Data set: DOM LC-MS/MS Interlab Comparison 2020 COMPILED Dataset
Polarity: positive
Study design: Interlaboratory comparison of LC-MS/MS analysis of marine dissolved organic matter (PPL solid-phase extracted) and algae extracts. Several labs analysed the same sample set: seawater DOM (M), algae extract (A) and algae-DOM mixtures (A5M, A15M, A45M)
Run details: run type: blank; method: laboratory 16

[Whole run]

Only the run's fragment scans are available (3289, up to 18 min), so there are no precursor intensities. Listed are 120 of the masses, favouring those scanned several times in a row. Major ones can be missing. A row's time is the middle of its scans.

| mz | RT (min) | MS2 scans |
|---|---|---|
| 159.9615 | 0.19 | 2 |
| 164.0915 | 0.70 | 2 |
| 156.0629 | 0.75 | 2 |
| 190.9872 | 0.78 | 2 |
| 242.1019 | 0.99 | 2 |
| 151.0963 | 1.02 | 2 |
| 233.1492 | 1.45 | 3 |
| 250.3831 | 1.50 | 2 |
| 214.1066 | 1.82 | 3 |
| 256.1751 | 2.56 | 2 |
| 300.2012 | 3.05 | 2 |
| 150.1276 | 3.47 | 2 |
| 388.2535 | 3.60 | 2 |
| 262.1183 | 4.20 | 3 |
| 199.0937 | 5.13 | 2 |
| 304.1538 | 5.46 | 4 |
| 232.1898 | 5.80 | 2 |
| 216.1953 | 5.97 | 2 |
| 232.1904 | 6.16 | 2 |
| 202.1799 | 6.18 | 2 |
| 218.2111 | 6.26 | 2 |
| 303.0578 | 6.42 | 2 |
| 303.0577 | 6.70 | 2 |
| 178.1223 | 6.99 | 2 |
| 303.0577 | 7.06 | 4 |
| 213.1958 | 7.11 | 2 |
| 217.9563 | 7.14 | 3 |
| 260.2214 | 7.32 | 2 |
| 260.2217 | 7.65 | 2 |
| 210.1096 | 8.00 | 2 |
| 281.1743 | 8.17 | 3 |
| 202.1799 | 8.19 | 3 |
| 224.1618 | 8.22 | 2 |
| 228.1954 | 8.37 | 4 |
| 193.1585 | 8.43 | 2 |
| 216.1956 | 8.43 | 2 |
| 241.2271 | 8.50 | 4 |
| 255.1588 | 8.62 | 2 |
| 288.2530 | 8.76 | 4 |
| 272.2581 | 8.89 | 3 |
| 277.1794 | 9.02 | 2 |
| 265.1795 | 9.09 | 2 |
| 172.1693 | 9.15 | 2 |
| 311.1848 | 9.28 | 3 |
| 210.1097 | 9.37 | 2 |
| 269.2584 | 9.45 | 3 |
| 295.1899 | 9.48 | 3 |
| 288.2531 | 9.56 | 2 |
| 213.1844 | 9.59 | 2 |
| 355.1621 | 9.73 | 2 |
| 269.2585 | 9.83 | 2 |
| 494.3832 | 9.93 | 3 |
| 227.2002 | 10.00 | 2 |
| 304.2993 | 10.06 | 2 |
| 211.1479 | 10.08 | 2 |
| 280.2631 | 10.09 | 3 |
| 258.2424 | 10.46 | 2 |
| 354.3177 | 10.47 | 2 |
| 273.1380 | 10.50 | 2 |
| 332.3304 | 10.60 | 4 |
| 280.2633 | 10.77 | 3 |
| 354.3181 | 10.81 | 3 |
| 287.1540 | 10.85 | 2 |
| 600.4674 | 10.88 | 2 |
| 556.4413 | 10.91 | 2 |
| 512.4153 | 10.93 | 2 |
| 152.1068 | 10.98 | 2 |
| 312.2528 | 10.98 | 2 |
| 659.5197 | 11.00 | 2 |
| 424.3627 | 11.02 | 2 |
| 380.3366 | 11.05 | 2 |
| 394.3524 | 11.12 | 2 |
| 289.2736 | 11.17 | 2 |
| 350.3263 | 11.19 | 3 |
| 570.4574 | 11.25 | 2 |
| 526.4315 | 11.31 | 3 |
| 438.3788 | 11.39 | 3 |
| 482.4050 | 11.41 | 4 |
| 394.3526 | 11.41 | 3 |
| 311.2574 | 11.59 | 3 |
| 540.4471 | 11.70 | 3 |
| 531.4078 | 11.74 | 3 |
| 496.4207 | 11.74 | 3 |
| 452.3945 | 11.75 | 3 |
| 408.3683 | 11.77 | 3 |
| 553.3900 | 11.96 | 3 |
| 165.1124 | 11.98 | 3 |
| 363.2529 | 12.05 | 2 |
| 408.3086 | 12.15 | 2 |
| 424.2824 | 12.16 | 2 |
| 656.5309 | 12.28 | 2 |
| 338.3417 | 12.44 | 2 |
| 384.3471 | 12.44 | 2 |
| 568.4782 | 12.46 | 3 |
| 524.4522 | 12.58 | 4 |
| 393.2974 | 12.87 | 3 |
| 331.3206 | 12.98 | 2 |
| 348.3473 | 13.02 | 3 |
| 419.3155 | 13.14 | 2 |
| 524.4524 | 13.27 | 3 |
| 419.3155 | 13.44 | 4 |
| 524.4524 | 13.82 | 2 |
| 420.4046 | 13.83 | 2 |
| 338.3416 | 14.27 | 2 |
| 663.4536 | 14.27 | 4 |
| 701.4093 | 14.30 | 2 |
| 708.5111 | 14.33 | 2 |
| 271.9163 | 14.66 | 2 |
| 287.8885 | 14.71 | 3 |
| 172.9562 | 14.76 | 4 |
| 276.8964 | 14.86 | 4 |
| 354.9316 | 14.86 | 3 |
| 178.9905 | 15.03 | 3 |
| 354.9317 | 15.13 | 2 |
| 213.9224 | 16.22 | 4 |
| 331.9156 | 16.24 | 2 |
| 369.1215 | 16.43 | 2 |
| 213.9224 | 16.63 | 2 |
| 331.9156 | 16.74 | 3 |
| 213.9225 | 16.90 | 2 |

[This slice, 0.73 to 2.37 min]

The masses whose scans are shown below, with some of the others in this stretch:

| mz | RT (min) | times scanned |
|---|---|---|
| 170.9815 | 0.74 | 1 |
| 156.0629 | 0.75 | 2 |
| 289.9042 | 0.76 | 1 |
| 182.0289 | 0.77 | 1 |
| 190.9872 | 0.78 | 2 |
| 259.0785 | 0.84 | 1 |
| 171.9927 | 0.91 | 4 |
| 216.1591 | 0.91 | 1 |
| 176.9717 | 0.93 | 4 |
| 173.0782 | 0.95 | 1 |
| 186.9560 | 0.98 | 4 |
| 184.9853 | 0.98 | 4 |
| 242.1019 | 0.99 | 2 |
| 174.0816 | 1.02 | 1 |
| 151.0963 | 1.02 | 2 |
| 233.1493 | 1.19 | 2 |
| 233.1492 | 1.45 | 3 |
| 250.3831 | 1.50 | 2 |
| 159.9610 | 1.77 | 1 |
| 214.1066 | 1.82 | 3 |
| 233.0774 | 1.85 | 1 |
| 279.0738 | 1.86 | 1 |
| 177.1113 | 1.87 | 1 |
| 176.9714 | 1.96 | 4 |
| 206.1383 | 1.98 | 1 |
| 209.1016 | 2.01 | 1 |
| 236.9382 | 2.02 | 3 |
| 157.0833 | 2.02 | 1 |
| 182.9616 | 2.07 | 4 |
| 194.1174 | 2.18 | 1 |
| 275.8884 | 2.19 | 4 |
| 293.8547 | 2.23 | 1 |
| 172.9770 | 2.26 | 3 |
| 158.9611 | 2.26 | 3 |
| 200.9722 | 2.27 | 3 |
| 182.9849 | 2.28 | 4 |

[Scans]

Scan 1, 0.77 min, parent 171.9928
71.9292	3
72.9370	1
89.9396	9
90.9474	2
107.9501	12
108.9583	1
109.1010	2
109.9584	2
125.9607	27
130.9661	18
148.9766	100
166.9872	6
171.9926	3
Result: Reads as inorganic or metal-containing ion. (p = 0.80)

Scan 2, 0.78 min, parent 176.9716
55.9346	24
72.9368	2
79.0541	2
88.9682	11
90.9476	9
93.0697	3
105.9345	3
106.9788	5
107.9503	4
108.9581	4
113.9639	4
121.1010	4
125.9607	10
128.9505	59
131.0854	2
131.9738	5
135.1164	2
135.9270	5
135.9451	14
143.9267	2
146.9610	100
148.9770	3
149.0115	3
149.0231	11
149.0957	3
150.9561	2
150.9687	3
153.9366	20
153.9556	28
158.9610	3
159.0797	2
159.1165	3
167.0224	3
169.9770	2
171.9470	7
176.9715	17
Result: Reads as inorganic or metal-containing ion. (p = 0.80)

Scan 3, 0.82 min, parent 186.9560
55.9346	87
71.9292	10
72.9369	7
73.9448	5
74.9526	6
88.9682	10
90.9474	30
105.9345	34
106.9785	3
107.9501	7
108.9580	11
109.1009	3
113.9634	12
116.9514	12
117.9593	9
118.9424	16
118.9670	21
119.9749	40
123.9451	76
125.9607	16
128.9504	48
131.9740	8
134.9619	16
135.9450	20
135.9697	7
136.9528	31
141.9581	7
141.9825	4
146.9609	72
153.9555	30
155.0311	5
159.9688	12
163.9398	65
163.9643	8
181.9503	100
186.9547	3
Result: Reads as inorganic or metal-containing ion. (p = 0.80)

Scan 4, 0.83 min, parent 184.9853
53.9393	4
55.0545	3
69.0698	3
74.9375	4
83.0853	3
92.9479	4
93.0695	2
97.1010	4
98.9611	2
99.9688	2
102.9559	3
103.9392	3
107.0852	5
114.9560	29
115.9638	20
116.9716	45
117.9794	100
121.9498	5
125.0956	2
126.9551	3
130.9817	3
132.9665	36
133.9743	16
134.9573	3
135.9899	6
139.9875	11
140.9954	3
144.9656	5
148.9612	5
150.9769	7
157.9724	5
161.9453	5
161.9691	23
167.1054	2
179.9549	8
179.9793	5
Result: Reads as inorganic or metal-containing ion. (p = 0.80)

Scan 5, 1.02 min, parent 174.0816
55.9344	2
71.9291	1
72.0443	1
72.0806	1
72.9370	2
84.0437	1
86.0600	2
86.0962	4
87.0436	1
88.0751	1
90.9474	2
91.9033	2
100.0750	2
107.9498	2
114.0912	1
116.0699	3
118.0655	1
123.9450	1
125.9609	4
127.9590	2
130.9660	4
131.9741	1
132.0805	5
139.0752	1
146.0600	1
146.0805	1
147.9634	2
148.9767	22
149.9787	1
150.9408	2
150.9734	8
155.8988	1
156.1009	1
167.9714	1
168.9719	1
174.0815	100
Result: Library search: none. No confident formula.

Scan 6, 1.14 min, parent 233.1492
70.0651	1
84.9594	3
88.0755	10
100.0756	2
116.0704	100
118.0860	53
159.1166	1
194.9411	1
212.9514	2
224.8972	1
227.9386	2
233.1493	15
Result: C10H21N2O4+; most likely C10H20N2O4 as [M+H]+. No structure assigned. (p = 0.73).
Peak assignments: 233.1493 C10H21N2O4+ (precursor) | 118.0860 C5H12NO2+ | 116.0704 C5H10NO2+ | 88.0755 C4H10NO+
Candidates for C10H20N2O4 [M+H]+, with the chance of each: 2-[bis(2-hydroxyethyl)amino]-1-morpholin-4-ylethanone, O=C(CN(CCO)CCO)N1CCOCC1 9% | OCCN1CCOC1C1OCCN1CCO 5% | something else 86%

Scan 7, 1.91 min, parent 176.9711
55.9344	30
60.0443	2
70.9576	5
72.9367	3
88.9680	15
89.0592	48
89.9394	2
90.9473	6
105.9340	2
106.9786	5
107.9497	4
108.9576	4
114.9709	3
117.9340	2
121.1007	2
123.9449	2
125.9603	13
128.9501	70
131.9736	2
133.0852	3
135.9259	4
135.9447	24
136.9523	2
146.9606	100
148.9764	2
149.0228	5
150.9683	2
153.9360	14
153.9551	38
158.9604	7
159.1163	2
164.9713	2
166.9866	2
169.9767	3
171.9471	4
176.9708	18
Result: Reads as inorganic or metal-containing ion. (p = 0.80)

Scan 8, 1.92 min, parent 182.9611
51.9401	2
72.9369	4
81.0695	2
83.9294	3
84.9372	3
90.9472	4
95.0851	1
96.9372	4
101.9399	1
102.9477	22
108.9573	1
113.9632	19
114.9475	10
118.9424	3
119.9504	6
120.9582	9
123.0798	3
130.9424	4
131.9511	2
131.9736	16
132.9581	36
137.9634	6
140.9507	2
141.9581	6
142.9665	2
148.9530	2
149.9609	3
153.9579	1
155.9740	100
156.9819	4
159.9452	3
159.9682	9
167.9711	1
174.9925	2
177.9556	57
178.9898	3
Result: Reads as inorganic or metal-containing ion. (p = 0.80)

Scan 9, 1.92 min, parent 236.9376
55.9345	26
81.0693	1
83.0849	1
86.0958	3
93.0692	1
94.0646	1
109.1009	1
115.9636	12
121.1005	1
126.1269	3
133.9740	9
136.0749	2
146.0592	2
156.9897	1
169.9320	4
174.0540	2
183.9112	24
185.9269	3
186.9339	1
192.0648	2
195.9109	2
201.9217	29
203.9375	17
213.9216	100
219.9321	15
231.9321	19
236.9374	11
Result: Reads as inorganic or metal-containing ion. (p = 0.80)

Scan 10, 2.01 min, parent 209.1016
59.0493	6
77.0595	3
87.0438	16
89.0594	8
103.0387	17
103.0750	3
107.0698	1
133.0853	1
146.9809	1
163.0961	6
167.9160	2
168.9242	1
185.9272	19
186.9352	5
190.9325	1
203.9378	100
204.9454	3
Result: Ion formula probably C8H17O6+. The call may need more than this one scan. Much of the strong signal is not assigned to this ion.

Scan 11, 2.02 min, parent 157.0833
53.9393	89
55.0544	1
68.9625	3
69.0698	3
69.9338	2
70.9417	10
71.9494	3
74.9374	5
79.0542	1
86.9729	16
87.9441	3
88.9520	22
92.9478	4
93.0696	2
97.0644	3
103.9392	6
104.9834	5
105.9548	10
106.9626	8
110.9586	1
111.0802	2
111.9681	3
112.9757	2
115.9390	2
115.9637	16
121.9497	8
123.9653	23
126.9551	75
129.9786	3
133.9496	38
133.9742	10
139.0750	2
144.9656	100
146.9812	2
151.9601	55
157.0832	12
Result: Ion formula probably C6H14NaO3+. A better scan would help confirm this. Much of the strong signal is not assigned to this ion.

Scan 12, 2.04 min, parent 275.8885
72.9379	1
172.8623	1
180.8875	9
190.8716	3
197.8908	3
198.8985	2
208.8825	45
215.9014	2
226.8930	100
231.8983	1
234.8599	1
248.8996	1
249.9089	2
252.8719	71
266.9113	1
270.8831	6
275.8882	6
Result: Reads as inorganic or metal-containing ion. (p = 0.80)

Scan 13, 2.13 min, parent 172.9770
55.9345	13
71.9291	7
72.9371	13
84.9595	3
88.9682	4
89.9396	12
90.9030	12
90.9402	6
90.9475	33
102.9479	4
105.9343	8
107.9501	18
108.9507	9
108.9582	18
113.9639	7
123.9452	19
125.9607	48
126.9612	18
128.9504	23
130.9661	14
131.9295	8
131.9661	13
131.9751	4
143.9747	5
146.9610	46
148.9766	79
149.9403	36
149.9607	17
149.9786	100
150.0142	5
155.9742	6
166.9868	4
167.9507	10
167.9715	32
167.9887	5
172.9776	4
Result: Reads as inorganic or metal-containing ion. (p = 0.80)

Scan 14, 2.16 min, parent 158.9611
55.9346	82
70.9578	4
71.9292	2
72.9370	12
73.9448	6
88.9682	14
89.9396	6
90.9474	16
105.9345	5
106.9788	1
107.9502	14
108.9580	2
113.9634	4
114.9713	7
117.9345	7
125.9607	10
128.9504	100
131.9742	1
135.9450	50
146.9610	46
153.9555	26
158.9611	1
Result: Reads as inorganic or metal-containing ion. (p = 0.80)

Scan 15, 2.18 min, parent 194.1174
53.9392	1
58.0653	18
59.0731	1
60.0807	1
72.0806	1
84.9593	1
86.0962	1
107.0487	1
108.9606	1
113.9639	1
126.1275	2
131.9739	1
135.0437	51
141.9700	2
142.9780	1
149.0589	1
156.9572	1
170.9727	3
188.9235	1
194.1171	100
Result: C11H16NO2+; most likely C11H16NO2 as [M]+. No structure assigned. (p = 0.86).
Peak assignments: 194.1171 C11H16NO2+ (precursor) | 135.0437 C8H7O2+ loss of C3H9N | 58.0653 C3H8N+
Candidates for C11H16NO2 [M]+, with the chance of each: (4-carboxyphenyl)methyl-trimethylazanium, C[N+](C)(C)Cc1ccc(C(=O)O)cc1 52% | (3-carboxyphenyl)methyl-trimethylazanium, C[N+](C)(C)Cc1cccc(C(=O)O)c1 6% | something else 42%

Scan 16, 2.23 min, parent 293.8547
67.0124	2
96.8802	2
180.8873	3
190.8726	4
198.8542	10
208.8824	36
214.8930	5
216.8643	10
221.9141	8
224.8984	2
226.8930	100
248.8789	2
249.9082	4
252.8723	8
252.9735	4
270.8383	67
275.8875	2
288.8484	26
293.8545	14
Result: Reads as inorganic or metal-containing ion. (p = 0.80)

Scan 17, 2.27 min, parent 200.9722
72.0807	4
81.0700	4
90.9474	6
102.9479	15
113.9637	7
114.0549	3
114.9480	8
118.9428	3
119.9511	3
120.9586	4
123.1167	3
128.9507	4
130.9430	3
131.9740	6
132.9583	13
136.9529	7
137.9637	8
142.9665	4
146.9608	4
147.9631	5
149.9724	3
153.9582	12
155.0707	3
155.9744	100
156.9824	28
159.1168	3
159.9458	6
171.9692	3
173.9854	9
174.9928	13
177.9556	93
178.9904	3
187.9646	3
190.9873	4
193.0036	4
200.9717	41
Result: Reads as inorganic or metal-containing ion. (p = 0.80)

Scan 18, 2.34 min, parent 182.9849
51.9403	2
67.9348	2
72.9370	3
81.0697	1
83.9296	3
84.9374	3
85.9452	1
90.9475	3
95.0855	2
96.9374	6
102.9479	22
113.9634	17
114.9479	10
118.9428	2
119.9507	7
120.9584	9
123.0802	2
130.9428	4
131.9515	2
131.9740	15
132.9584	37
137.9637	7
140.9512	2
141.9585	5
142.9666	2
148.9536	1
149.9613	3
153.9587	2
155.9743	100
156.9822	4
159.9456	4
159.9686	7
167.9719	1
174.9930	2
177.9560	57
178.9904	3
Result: Reads as inorganic or metal-containing ion. (p = 0.80)

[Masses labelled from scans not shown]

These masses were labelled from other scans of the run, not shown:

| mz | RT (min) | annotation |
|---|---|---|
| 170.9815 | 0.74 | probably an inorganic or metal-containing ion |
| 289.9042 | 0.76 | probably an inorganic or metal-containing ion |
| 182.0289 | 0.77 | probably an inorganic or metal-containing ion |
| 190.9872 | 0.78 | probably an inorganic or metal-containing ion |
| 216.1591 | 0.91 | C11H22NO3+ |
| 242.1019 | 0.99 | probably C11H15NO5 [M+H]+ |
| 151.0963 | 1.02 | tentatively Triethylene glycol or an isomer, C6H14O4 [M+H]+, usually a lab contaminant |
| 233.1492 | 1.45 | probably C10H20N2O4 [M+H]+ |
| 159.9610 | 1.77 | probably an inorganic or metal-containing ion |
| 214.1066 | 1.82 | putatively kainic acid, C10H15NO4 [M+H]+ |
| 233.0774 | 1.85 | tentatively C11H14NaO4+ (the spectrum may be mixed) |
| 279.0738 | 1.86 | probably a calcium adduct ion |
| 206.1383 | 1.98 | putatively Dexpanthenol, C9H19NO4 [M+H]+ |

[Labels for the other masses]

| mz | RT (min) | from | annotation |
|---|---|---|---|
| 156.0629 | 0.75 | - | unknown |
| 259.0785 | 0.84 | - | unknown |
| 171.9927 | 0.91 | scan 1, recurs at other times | probably an inorganic or metal-containing ion (perhaps background, or a peak's tail) |
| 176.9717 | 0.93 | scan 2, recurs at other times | probably an inorganic or metal-containing ion (perhaps background, or a peak's tail) |
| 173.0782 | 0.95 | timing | probably [M+Na]+ of the molecule that gives 151.0963 (tentatively Triethylene glycol or an isomer), usually a lab contaminant |
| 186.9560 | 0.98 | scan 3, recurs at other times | probably an inorganic or metal-containing ion (perhaps background, or a peak's tail) |
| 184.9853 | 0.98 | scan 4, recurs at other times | probably an inorganic or metal-containing ion (perhaps background, or a peak's tail) |
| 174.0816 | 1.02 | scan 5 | unknown |
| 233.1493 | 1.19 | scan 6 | probably C10H20N2O4 [M+H]+ |
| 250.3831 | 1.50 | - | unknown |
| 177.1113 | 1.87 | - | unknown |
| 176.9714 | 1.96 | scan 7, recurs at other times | probably an inorganic or metal-containing ion (perhaps background, or a peak's tail) |
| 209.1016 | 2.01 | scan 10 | tentatively C8H17O6+ (the spectrum may be mixed) |
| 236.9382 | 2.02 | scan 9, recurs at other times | probably an inorganic or metal-containing ion (perhaps background, or a peak's tail) |
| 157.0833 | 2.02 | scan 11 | tentatively C6H14NaO3+ (the spectrum may be mixed) |
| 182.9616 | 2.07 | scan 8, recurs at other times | probably an inorganic or metal-containing ion (perhaps background, or a peak's tail) |
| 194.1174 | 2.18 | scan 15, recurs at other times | probably C11H16NO2 [M]+ (perhaps background, or a peak's tail) |
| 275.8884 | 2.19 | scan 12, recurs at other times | probably an inorganic or metal-containing ion (perhaps background, or a peak's tail) |
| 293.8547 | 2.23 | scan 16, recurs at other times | probably an inorganic or metal-containing ion (perhaps background, or a peak's tail) |
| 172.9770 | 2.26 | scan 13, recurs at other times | probably an inorganic or metal-containing ion (perhaps background, or a peak's tail) |
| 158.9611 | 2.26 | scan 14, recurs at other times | probably an inorganic or metal-containing ion (perhaps background, or a peak's tail) |
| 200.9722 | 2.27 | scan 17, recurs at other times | probably an inorganic or metal-containing ion (perhaps background, or a peak's tail) |
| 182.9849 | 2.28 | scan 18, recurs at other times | probably an inorganic or metal-containing ion (perhaps background, or a peak's tail) |

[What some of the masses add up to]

- At 1.02 min, 2 masses probably come from one molecule, tentatively Triethylene glycol or an isomer (C6H14O4), usually a lab contaminant: 151.0963 [M+H]+ and 173.0782 [M+Na]+.